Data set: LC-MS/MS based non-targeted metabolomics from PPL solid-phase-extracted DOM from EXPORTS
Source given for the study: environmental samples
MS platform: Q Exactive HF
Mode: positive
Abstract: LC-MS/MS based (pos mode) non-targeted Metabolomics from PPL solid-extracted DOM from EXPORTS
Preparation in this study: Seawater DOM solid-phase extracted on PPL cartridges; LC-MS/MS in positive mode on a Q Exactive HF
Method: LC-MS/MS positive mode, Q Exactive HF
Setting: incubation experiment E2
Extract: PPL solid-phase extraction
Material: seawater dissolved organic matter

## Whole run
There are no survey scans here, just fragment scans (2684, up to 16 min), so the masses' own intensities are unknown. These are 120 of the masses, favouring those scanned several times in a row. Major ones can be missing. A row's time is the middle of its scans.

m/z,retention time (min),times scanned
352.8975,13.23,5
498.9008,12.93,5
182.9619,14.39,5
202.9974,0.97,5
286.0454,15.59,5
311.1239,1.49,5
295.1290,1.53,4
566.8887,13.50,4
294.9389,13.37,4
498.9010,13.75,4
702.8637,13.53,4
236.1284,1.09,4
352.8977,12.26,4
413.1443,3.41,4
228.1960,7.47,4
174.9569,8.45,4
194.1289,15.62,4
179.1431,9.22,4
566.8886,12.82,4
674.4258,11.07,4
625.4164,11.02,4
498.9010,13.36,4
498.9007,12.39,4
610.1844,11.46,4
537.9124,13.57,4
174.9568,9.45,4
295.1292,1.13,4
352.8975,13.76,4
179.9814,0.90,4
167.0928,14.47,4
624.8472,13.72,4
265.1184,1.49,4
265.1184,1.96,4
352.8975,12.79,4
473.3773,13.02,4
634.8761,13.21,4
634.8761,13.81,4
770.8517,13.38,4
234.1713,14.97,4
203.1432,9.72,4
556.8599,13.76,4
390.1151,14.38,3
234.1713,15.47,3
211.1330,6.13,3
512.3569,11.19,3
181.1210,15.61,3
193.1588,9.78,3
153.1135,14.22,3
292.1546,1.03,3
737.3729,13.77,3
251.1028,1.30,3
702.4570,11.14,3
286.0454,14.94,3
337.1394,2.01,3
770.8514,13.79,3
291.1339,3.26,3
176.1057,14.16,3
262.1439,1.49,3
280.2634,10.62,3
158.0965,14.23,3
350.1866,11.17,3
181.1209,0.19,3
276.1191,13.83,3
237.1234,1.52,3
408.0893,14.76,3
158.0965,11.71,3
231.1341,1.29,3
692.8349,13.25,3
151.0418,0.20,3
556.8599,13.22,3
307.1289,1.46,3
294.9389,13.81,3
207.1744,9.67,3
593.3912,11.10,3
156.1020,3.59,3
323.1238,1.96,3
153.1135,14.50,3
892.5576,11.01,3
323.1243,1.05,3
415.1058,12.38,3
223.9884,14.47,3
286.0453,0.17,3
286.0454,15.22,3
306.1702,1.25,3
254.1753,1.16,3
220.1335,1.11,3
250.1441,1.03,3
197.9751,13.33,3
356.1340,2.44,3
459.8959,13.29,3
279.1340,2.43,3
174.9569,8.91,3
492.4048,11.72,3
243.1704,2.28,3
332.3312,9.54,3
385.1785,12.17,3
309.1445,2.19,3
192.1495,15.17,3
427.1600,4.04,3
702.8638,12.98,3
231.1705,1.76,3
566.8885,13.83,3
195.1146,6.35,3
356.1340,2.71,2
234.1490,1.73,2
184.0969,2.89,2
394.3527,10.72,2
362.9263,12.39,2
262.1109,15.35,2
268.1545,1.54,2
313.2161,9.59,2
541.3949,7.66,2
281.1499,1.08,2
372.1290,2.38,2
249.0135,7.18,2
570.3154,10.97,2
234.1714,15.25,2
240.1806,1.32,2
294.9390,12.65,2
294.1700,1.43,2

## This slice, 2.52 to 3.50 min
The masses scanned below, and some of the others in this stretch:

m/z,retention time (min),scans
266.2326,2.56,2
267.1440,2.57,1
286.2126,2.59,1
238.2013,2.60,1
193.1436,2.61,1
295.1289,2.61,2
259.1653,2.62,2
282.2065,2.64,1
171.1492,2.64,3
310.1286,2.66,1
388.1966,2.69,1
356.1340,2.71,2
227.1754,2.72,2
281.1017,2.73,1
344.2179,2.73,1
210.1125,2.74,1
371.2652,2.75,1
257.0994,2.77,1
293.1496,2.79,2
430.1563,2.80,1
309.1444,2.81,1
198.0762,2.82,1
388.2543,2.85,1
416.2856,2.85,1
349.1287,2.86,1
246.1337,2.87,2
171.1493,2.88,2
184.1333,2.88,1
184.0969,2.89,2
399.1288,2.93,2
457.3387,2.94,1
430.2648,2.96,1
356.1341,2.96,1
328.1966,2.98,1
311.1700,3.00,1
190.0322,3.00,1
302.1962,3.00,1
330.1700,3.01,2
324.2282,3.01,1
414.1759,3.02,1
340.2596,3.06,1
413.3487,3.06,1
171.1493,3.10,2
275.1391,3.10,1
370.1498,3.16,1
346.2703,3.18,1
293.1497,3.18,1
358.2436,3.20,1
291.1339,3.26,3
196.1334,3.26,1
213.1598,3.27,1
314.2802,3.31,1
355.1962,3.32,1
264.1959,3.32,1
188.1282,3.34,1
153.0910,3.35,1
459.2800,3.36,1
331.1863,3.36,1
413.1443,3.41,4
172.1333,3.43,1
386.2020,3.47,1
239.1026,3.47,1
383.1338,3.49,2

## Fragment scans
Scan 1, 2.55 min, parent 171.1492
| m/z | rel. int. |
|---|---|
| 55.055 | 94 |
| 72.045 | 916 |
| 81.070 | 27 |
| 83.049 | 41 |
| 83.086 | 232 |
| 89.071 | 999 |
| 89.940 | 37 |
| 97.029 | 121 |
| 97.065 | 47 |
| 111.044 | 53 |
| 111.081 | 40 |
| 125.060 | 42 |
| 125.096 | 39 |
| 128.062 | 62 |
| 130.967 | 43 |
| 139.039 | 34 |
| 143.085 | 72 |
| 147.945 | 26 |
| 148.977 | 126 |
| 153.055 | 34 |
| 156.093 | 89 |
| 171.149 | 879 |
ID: Tentatively 3-Cyclohexyl-1,1-dimethylurea, CN(C)C(=O)NC1CCCCC1 (C9H18N2O, [M+H]+). Confidence 0.54.
Candidates for C9H18N2O [M+H]+, with the chance of each: 3-Cyclohexyl-1,1-dimethylurea, CN(C)C(=O)NC1CCCCC1, p=0.54; something else, p=0.46
Peaks: m/z 171.149 C9H19N2O+ precursor; m/z 97.065 C6H9O+ (C3H10N2 lost); m/z 89.071 C3H9N2O+ (C6H10 lost); m/z 83.086 C6H11+ (C3H8N2O lost); m/z 83.049 C5H7O+ (C4H12N2 lost); m/z 72.045 C3H6NO+ (C6H13N lost); m/z 55.055 C4H7+

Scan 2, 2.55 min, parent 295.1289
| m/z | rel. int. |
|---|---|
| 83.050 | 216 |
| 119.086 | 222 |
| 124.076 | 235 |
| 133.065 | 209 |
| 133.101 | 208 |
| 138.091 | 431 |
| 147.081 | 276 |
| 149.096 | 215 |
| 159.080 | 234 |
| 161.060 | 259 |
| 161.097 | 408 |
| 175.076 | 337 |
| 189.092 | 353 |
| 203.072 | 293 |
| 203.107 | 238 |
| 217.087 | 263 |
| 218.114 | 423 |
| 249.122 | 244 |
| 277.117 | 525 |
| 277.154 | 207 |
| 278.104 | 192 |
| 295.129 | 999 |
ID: Ion formula probably C14H19N2O5+. Confidence 0.87.
Peaks: m/z 295.129 C14H19N2O5+ precursor; m/z 278.104 C14H16NO5+ (NH3 lost); m/z 217.087 C13H13O3+ (CH6N2O2 lost); m/z 203.107 C13H15O2+ (CH4N2O3 lost); m/z 203.072 C12H11O3+ (C2H8N2O2 lost); m/z 189.092 C12H13O2+; m/z 175.076 C11H11O2+; m/z 161.097 C11H13O+; m/z 161.060 C10H9O2+; m/z 159.080 C11H11O+; m/z 149.096 C10H13O+; m/z 147.081 C10H11O+; m/z 138.091 C8H12NO+; m/z 133.101 C10H13+; m/z 133.065 C9H9O+; m/z 124.076 C7H10NO+; m/z 119.086 C9H11+; m/z 83.050 C5H7O+

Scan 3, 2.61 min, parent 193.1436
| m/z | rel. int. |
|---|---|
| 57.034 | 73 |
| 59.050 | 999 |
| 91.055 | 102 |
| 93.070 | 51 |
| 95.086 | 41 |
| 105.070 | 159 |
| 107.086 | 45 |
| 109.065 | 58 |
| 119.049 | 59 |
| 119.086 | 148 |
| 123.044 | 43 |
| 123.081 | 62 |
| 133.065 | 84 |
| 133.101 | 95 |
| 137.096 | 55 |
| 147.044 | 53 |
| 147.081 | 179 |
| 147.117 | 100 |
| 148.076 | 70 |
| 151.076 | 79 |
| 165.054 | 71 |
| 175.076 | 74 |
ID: Likely formula C9H20O4 ([M+H]+, ion C9H21O4+). Confidence 0.95.
Candidates for C9H20O4 [M+H]+, with the chance of each: 2-[2-(2-hydroxypropoxy)propoxy]propan-1-ol, CC(O)COC(C)COC(C)CO, p=0.33; 3-[3-(3-hydroxypropoxy)propoxy]propan-1-ol, OCCCOCCCOCCCO, p=0.07; something else, p=0.60
Peaks: m/z 123.081 C8H11O+; m/z 109.065 C7H9O+; m/z 107.086 C8H11+; m/z 105.070 C8H9+; m/z 95.086 C7H11+; m/z 93.070 C7H9+; m/z 91.055 C7H7+; m/z 59.050 C3H7O+; m/z 57.034 C3H5O+

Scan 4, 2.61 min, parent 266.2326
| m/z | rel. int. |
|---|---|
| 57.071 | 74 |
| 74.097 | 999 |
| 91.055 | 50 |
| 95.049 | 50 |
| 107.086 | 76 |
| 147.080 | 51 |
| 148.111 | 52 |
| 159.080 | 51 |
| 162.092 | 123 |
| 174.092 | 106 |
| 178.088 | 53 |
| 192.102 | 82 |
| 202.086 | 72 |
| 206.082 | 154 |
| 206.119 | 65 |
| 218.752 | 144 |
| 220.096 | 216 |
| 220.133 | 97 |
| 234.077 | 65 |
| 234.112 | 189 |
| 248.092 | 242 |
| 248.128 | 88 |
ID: Ion formula probably C13H32NO4+. This spectrum alone may not be enough to confirm it.

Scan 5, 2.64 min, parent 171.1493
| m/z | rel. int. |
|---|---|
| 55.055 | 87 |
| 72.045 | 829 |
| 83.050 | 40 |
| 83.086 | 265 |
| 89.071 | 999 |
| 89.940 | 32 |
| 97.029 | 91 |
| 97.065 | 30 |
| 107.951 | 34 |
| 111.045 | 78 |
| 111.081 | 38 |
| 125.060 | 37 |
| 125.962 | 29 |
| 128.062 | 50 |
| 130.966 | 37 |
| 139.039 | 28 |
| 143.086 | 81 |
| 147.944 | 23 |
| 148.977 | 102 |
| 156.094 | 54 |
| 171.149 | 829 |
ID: Tentatively 3-Cyclohexyl-1,1-dimethylurea, CN(C)C(=O)NC1CCCCC1 (C9H18N2O, [M+H]+). Confidence 0.54.
Candidates for C9H18N2O [M+H]+, with the chance of each: 3-Cyclohexyl-1,1-dimethylurea, CN(C)C(=O)NC1CCCCC1, p=0.54; something else, p=0.46
Peaks: m/z 171.149 C9H19N2O+ precursor; m/z 89.071 C3H9N2O+ (C6H10 lost); m/z 83.086 C6H11+ (C3H8N2O lost); m/z 72.045 C3H6NO+ (C6H13N lost); m/z 55.055 C4H7+

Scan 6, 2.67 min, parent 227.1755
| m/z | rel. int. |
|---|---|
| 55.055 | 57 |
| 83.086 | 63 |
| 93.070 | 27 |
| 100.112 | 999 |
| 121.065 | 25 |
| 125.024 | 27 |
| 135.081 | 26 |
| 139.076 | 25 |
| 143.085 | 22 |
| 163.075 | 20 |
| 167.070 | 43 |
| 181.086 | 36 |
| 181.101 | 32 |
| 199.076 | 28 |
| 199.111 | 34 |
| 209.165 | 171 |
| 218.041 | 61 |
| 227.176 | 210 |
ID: Likely formula C12H22N2O2 ([M+H]+, ion C12H23N2O2+). Confidence 0.79.
Peaks: m/z 227.176 C12H23N2O2+ precursor; m/z 209.165 C12H21N2O+ (H2O lost); m/z 100.112 C6H14N+; m/z 83.086 C6H11+; m/z 55.055 C4H7+

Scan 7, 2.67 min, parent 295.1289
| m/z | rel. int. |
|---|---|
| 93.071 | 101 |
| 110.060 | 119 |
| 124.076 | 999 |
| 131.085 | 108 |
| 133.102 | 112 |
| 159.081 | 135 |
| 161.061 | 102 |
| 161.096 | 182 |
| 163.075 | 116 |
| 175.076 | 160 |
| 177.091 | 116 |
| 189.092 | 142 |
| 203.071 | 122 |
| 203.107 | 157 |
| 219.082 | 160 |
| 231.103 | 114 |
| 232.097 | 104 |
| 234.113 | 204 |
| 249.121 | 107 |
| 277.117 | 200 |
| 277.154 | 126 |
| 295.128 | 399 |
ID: Ion formula C14H19N2O5+; adduct and structure open. Confidence 0.99.
Peaks: m/z 295.128 C14H19N2O5+ precursor; m/z 234.113 C13H16NO3+ (CH3NO2 lost); m/z 232.097 C13H14NO3+ (CH5NO2 lost); m/z 203.107 C13H15O2+ (CH4N2O3 lost); m/z 203.071 C12H11O3+ (C2H8N2O2 lost); m/z 189.092 C12H13O2+; m/z 177.091 C11H13O2+; m/z 175.076 C11H11O2+; m/z 163.075 C10H11O2+; m/z 161.096 C11H13O+; m/z 161.061 C10H9O2+; m/z 159.081 C11H11O+; m/z 133.102 C10H13+; m/z 131.085 C10H11+; m/z 124.076 C7H10NO+; m/z 110.060 C6H8NO+; m/z 93.071 C7H9+

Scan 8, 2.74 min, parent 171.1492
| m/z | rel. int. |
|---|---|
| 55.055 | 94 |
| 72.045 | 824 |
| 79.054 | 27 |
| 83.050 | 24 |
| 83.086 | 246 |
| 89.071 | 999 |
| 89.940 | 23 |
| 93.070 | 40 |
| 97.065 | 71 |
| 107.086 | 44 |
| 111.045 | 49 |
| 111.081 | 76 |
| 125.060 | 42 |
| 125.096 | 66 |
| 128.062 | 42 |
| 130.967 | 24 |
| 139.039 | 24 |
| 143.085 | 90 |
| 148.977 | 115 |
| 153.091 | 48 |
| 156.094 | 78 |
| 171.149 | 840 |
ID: Tentatively 3-Cyclohexyl-1,1-dimethylurea, CN(C)C(=O)NC1CCCCC1 (C9H18N2O, [M+H]+). Confidence 0.64.
Candidates for C9H18N2O [M+H]+, with the chance of each: 3-Cyclohexyl-1,1-dimethylurea, CN(C)C(=O)NC1CCCCC1, p=0.64; something else, p=0.36
Peaks: m/z 171.149 C9H19N2O+ precursor; m/z 125.096 C8H13O+ (CH6N2 lost); m/z 111.081 C7H11O+ (C2H8N2 lost); m/z 107.086 C8H11+; m/z 97.065 C6H9O+ (C3H10N2 lost); m/z 93.070 C7H9+; m/z 89.071 C3H9N2O+ (C6H10 lost); m/z 83.086 C6H11+ (C3H8N2O lost); m/z 72.045 C3H6NO+ (C6H13N lost); m/z 55.055 C4H7+

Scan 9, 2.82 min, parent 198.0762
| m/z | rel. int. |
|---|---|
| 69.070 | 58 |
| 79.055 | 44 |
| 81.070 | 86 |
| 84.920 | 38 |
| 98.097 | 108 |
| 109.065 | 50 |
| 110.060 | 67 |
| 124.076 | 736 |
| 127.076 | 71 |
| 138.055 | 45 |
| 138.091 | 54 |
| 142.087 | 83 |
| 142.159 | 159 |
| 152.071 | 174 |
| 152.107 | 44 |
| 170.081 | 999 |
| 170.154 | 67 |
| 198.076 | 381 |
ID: Ion formula C9H12NO4+; adduct and structure open. Confidence 1.00.
Peaks: m/z 198.076 C9H12NO4+ precursor; m/z 170.081 C8H12NO3+ (CO lost); m/z 152.071 C8H10NO2+ (CH2O2 lost); m/z 142.087 C7H12NO2+ (C2O2 lost); m/z 138.055 C7H8NO2+ (C2H4O2 lost); m/z 127.076 C7H11O2+ (C2HNO2 lost); m/z 124.076 C7H10NO+ (C2H2O3 lost); m/z 110.060 C6H8NO+ (C3H4O3 lost); m/z 109.065 C7H9O+ (C2H3NO3 lost); m/z 98.097 C6H12N+ (C3O4 lost); m/z 81.070 C6H9+; m/z 79.055 C6H7+; m/z 69.070 C5H9+

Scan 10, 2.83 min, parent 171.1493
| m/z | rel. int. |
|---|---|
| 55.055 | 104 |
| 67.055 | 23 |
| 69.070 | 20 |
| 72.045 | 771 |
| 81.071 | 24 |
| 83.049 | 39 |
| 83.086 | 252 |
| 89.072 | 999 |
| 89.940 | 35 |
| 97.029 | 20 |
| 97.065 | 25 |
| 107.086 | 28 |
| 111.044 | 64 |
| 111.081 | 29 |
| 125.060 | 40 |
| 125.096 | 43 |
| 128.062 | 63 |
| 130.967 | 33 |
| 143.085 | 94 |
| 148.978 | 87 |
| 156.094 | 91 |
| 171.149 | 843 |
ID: Likely formula C9H18N2O ([M+H]+, ion C9H19N2O+). Confidence 0.87.
Candidates for C9H18N2O [M+H]+, with the chance of each: 3-Cyclohexyl-1,1-dimethylurea, CN(C)C(=O)NC1CCCCC1, p=0.14; something else, p=0.86
Peaks: m/z 171.149 C9H19N2O+ precursor; m/z 125.096 C8H13O+ (CH6N2 lost); m/z 89.072 C3H9N2O+ (C6H10 lost); m/z 83.086 C6H11+ (C3H8N2O lost); m/z 72.045 C3H6NO+ (C6H13N lost); m/z 55.055 C4H7+

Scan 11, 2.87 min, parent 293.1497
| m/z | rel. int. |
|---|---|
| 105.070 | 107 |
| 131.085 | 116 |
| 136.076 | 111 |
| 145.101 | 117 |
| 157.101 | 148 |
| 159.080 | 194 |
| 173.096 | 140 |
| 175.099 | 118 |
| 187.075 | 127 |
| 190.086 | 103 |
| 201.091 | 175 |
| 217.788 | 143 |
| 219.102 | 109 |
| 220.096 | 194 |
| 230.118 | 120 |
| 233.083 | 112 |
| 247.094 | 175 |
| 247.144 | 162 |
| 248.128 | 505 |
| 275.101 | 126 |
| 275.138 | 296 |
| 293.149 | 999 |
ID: Ion formula C15H21N2O4+; adduct and structure open. This scan alone may not settle the call. Confidence 0.96.
Candidates for C15H20N2O4 [M+H]+, with the chance of each: Bripiodionen, CC(C)C1OC(=C2C(=O)C(CC(N)=O)N=C2O)C=CC1C, p=0.10; Epiderstatin, CC1CC(C)C(O)=NC1=CC(=O)CC1CC(=O)N=C(O)C1, p=0.09; something else, p=0.81
Peaks: m/z 293.149 C15H21N2O4+ precursor; m/z 248.128 C14H18NO3+ (CH3NO lost); m/z 247.144 C14H19N2O2+ (CH2O2 lost); m/z 230.118 C14H16NO2+ (CH5NO2 lost); m/z 219.102 C13H15O3+ (C2H6N2O lost); m/z 201.091 C13H13O2+ (C2H8N2O2 lost); m/z 190.086 C11H12NO2+; m/z 175.099 C11H13NO+•; m/z 159.080 C11H11O+; m/z 157.101 C12H13+; m/z 136.076 C8H10NO+; m/z 131.085 C10H11+; m/z 105.070 C8H9+

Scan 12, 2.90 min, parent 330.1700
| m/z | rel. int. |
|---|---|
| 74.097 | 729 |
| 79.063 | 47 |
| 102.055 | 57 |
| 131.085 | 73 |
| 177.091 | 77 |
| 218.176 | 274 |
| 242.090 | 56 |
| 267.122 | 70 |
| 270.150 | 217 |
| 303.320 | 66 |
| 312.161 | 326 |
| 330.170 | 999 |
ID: Likely formula C19H23NO4 ([M+H]+, ion C19H24NO4+). Confidence 0.87.
Candidates for C19H23NO4 [M+H]+, with the chance of each: COc1ccc(-c2ccc(CCC(=O)O)n2CC2CCCO2)cc1, p=0.10; Naloxol, C=CCN1CCC23c4c5ccc(O)c4OC2C(O)CCC3(O)C1C5, p=0.08; O=C(O)CCc1ccc(-c2ccc(CO)cc2)n1CC1CCCO1 (in silico), p=0.05; Cc1ccc(-c2ccc(CCC(=O)O)n2CC2CCCO2)cc1O (in silico), p=0.03; something else, p=0.74
Peaks: m/z 330.170 C19H24NO4+ precursor; m/z 312.161 C19H22NO3+ (H2O lost); m/z 270.150 C17H20NO2+ (C2H4O2 lost); m/z 177.091 C11H13O2+; m/z 131.085 C10H11+; m/z 102.055 C4H8NO2+; m/z 74.097 C4H12N+

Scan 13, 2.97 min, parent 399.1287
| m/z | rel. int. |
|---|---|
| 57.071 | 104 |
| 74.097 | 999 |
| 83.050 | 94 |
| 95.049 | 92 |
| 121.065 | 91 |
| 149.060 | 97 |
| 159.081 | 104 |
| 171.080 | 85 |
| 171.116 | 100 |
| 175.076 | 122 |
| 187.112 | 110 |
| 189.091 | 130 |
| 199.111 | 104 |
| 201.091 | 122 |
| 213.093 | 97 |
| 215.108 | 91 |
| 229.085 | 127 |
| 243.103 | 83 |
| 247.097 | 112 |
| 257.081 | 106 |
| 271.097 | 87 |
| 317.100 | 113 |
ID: Ion formula probably C18H23O10+. This scan alone may not settle the call.

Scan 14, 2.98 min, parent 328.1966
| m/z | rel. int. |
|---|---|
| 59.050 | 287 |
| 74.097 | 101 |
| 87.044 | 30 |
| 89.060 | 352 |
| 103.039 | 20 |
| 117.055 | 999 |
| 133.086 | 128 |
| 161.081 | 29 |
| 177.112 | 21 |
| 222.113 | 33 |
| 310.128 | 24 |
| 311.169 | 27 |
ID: Likely COC(=O)COCCOCCOCCOCCOCCO (C13H26O8, [M+NH4]+). Confidence 0.71.
Candidates for C13H26O8 [M+NH4]+, with the chance of each: COC(=O)COCCOCCOCCOCCOCCO, p=0.71; something else, p=0.29
Peaks: m/z 133.086 C6H13O3+ (*CCOCCOCCO); m/z 117.055 C5H9O3+; m/z 89.060 C4H9O2+ (*CCOCCO); m/z 59.050 C3H7O+

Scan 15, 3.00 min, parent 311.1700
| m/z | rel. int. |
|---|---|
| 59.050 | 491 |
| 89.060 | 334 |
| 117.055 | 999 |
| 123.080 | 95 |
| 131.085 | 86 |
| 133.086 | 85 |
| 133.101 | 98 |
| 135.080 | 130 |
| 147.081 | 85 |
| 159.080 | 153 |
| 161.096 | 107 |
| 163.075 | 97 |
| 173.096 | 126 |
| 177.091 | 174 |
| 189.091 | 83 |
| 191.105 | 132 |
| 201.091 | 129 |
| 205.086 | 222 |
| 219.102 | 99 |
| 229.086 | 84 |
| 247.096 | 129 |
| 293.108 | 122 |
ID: Comes out with scan 14, and the two masses fit one molecule, C13H26O8, as [M+NH4]+ there and [M+H]+ here. That would make the ion C13H27O8+.
Candidates for C13H26O8 [M+H]+, with the chance of each: COC(=O)COCCOCCOCCOCCOCCO, p=0.15; something else, p=0.85
Peaks: m/z 177.091 C11H13O2+; m/z 163.075 C10H11O2+; m/z 161.096 C11H13O+; m/z 159.080 C11H11O+; m/z 147.081 C10H11O+; m/z 135.080 C9H11O+; m/z 133.101 C10H13+; m/z 133.086 C6H13O3+; m/z 131.085 C10H11+; m/z 123.080 C8H11O+; m/z 117.055 C5H9O3+; m/z 89.060 C4H9O2+; m/z 59.050 C3H7O+

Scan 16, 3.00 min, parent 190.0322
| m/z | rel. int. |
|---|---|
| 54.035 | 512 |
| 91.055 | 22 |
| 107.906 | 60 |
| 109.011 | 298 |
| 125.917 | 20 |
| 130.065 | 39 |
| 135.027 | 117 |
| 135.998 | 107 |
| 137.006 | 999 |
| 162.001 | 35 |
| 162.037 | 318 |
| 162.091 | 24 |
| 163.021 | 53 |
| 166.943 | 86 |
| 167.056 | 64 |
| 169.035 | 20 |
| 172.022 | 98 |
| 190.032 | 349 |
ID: Ion formula C10H8NOS+; adduct and structure open. Confidence 1.00.
Peaks: m/z 190.032 C10H8NOS+ precursor; m/z 172.022 C10H6NS+ (H2O lost); m/z 163.021 C9H7OS+ (HCN lost); m/z 162.037 C9H8NS+ (CO lost); m/z 137.006 C7H5OS+ (C3H3N lost); m/z 135.998 C7H4OS+•; m/z 135.027 C8H7S+ (C2HNO lost); m/z 109.011 C6H5S+ (C4H3NO lost); m/z 54.035 C3H4N+

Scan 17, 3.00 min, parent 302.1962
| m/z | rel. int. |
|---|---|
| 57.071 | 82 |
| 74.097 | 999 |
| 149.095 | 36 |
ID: Ion formula C15H28NO5+; adduct and structure open. Confidence 0.93.
Peaks: m/z 74.097 C4H12N+; m/z 57.071 C4H9+

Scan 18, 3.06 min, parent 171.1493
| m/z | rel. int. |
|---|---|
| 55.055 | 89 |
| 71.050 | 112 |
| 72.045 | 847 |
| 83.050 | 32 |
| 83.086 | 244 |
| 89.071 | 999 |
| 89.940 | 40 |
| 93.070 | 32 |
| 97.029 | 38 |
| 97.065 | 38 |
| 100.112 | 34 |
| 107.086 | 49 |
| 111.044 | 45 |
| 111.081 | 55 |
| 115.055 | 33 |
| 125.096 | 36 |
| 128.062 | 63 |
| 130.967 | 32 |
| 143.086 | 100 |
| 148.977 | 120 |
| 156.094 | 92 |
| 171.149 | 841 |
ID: Likely formula C9H18N2O ([M+H]+, ion C9H19N2O+). Confidence 0.87.
Candidates for C9H18N2O [M+H]+, with the chance of each: 3-Cyclohexyl-1,1-dimethylurea, CN(C)C(=O)NC1CCCCC1, p=0.23; something else, p=0.77
Peaks: m/z 171.149 C9H19N2O+ precursor; m/z 111.081 C7H11O+ (C2H8N2 lost); m/z 107.086 C8H11+; m/z 89.071 C3H9N2O+ (C6H10 lost); m/z 83.086 C6H11+ (C3H8N2O lost); m/z 72.045 C3H6NO+ (C6H13N lost); m/z 71.050 C4H7O+; m/z 55.055 C4H7+

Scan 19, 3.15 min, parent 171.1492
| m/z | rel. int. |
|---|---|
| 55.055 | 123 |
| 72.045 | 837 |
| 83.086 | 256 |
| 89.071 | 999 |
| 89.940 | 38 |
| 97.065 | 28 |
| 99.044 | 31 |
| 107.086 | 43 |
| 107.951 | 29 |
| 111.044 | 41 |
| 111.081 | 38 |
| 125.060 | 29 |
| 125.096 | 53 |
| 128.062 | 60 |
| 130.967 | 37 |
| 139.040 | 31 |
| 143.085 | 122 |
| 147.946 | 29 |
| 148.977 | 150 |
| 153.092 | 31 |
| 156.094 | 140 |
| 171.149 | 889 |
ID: Tentatively 3-Cyclohexyl-1,1-dimethylurea, CN(C)C(=O)NC1CCCCC1 (C9H18N2O, [M+H]+). Confidence 0.54.
Candidates for C9H18N2O [M+H]+, with the chance of each: 3-Cyclohexyl-1,1-dimethylurea, CN(C)C(=O)NC1CCCCC1, p=0.54; something else, p=0.46
Peaks: m/z 171.149 C9H19N2O+ precursor; m/z 125.096 C8H13O+ (CH6N2 lost); m/z 107.086 C8H11+; m/z 89.071 C3H9N2O+ (C6H10 lost); m/z 83.086 C6H11+ (C3H8N2O lost); m/z 72.045 C3H6NO+ (C6H13N lost); m/z 55.055 C4H7+

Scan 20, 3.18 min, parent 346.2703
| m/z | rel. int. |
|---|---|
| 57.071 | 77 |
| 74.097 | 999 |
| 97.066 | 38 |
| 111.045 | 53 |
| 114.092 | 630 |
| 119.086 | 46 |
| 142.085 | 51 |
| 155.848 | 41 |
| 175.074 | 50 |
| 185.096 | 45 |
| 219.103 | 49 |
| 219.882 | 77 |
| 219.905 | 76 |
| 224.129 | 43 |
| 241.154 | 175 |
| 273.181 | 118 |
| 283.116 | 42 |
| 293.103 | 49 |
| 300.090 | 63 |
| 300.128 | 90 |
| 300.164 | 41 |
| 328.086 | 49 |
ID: Ion formula probably C17H36N3O4+. Another ion of the same compound would help confirm this. Confidence 0.65.
Peaks: m/z 273.181 C13H25N2O4+ (C4H11N lost); m/z 185.096 C13H13O+; m/z 119.086 C9H11+; m/z 114.092 C6H12NO+; m/z 111.045 C6H7O2+; m/z 74.097 C4H12N+; m/z 57.071 C4H9+

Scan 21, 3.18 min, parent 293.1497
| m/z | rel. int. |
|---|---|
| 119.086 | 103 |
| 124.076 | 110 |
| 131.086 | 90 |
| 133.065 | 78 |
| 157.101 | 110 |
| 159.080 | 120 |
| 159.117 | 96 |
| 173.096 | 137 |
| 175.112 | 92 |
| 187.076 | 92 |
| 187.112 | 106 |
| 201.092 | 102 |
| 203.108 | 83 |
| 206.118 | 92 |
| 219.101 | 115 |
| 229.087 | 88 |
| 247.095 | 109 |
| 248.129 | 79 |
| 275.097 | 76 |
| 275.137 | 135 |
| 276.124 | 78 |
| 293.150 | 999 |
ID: Ion formula probably C15H21N2O4+. Confidence 0.65.
Peaks: m/z 293.150 C15H21N2O4+ precursor; m/z 276.124 C15H18NO4+ (NH3 lost); m/z 248.129 C14H18NO3+ (CH3NO lost); m/z 229.087 C14H13O3+; m/z 206.118 C12H16NO2+ (C3H5NO2 lost); m/z 203.108 C13H15O2+ (C2H6N2O2 lost); m/z 201.092 C13H13O2+ (C2H8N2O2 lost); m/z 187.112 C13H15O+; m/z 187.076 C12H11O2+; m/z 175.112 C12H15O+; m/z 173.096 C12H13O+; m/z 159.117 C12H15+; m/z 159.080 C11H11O+; m/z 157.101 C12H13+; m/z 133.065 C9H9O+; m/z 131.086 C10H11+; m/z 124.076 C7H10NO+; m/z 119.086 C9H11+

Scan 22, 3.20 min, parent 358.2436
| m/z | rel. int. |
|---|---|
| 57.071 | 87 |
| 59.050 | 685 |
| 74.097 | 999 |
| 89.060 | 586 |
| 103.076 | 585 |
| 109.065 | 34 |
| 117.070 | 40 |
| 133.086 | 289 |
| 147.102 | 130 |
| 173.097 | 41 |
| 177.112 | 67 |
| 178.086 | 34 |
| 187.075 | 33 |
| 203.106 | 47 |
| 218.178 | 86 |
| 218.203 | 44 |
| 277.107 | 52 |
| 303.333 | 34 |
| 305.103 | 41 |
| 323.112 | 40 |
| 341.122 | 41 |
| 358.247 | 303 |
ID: Ion formula C15H36NO8+; adduct and structure open. Confidence 1.00. Class: Organooxygen compounds.
Peaks: m/z 358.247 C15H36NO8+ precursor; m/z 177.112 C8H17O4+; m/z 173.097 C12H13O+; m/z 147.102 C7H15O3+; m/z 133.086 C6H13O3+; m/z 103.076 C5H11O2+; m/z 89.060 C4H9O2+; m/z 59.050 C3H7O+; m/z 57.071 C4H9+

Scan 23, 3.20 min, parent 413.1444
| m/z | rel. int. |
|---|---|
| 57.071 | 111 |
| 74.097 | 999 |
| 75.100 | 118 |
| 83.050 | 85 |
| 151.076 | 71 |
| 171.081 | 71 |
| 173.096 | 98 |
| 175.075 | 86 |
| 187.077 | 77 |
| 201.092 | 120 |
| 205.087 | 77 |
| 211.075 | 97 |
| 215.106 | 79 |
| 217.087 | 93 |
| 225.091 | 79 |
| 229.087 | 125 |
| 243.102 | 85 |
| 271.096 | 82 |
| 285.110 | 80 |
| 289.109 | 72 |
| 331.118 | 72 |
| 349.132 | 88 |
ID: Ion formula probably C19H25O10+. Some main peaks are unassigned, so the spectrum may be mixed.

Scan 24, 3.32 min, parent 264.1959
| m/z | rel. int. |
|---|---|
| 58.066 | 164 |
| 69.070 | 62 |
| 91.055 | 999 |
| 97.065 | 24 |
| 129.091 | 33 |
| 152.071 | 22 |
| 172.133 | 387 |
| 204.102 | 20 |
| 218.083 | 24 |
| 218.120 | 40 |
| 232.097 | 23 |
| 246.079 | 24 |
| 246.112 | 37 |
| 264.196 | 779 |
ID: Likely formula C16H26NO2 ([M]+, ion C16H26NO2+). Confidence 0.90.
Candidates, with the chance of each: COC(=O)CCCCC[N+](C)(C)Cc1ccccc1 as [M]+ (in silico), p=0.21; methyl 6-[benzyl(ethyl)amino]hexanoate, CCN(CCCCCC(=O)OC)Cc1ccccc1 as [M+H]+, p=0.09; something else, p=0.70
Peaks: m/z 264.196 C16H26NO2+ precursor; m/z 172.133 C9H18NO2+ (C7H8 lost); m/z 91.055 C7H7+; m/z 69.070 C5H9+; m/z 58.066 C3H8N+

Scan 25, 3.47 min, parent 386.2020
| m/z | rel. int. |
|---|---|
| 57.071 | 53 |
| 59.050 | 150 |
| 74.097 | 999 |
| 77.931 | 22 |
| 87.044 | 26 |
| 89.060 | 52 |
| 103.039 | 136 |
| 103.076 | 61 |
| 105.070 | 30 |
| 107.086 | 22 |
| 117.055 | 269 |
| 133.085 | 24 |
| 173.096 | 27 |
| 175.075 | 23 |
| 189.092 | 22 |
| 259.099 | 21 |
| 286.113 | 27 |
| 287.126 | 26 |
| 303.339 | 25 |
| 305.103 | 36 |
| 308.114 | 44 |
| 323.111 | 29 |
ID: Ion formula probably C15H32NO10+. This scan alone may not settle the call. Confidence 0.74.
Peaks: m/z 117.055 C5H9O3+; m/z 103.076 C5H11O2+; m/z 103.039 C4H7O3+; m/z 89.060 C4H9O2+; m/z 59.050 C3H7O+; m/z 57.071 C4H9+

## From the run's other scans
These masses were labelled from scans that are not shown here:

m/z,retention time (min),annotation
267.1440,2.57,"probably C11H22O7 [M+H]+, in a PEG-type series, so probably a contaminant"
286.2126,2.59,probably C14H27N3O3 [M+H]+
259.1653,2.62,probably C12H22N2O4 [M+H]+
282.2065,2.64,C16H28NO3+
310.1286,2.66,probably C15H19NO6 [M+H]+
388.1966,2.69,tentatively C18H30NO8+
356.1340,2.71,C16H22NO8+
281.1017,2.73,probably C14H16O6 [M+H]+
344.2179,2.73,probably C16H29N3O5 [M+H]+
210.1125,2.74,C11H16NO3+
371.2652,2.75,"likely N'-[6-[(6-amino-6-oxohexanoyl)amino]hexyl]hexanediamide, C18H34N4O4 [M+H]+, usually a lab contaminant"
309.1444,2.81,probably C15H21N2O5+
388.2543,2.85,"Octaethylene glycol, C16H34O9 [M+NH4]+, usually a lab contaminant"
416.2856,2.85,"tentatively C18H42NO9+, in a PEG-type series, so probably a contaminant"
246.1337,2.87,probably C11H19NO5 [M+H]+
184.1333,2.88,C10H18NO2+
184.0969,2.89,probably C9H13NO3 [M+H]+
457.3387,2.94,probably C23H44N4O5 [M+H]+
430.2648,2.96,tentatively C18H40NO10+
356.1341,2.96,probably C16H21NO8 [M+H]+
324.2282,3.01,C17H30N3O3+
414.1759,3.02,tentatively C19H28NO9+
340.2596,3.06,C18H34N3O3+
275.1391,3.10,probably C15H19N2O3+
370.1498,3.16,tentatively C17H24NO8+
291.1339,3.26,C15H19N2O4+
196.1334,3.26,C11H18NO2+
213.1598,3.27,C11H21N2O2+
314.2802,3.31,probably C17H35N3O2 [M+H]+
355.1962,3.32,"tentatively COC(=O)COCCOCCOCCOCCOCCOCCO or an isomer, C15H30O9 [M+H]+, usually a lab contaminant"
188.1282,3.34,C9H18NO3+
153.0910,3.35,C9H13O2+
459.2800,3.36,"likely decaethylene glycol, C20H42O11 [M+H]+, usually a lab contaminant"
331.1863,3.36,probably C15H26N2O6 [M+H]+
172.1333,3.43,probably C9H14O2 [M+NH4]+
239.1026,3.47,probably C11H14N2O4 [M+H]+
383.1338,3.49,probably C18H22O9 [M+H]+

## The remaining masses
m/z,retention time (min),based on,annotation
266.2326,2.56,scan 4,tentatively C13H32NO4+
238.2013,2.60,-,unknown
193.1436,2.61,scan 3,probably C9H20O4 [M+H]+
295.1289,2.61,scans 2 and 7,tentatively C14H19N2O5+
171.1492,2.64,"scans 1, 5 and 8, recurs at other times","tentatively 3-Cyclohexyl-1,1-dimethylurea, C9H18N2O [M+H]+ (perhaps background, or a peak's tail)"
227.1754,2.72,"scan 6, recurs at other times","probably C12H22N2O2 [M+H]+ (perhaps background, or a peak's tail)"
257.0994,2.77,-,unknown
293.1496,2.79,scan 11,probably C15H21N2O4+
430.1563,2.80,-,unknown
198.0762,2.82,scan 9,C9H12NO4+
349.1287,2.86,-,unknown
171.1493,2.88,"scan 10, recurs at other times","probably C9H18N2O [M+H]+ (perhaps background, or a peak's tail)"
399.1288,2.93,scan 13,tentatively C18H23O10+
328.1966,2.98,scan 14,"likely COC(=O)COCCOCCOCCOCCOCCO, C13H26O8 [M+NH4]+, usually a lab contaminant"
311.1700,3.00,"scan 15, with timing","probably [M+H]+ of the molecule that gives 328.1966 (likely COC(=O)COCCOCCOCCOCCOCCO), usually a lab contaminant"
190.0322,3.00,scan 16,C10H8NOS+
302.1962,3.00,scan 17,C15H28NO5+
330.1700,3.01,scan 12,probably C19H23NO4 [M+H]+
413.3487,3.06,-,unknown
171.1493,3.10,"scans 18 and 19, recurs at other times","tentatively 3-Cyclohexyl-1,1-dimethylurea, C9H18N2O [M+H]+ (perhaps background, or a peak's tail)"
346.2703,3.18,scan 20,tentatively C17H36N3O4+
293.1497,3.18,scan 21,tentatively C15H21N2O4+
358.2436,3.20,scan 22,C15H36NO8+
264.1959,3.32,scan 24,probably C16H26NO2 [M]+
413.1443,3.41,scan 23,tentatively C19H25O10+ (the spectrum may be mixed)
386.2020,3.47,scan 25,tentatively C15H32NO10+

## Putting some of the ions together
- At 2.98 min, 2 masses probably come from one molecule, likely COC(=O)COCCOCCOCCOCCOCCO (C13H26O8), usually a lab contaminant: 328.1966 [M+NH4]+ and 311.1700 [M+H]+.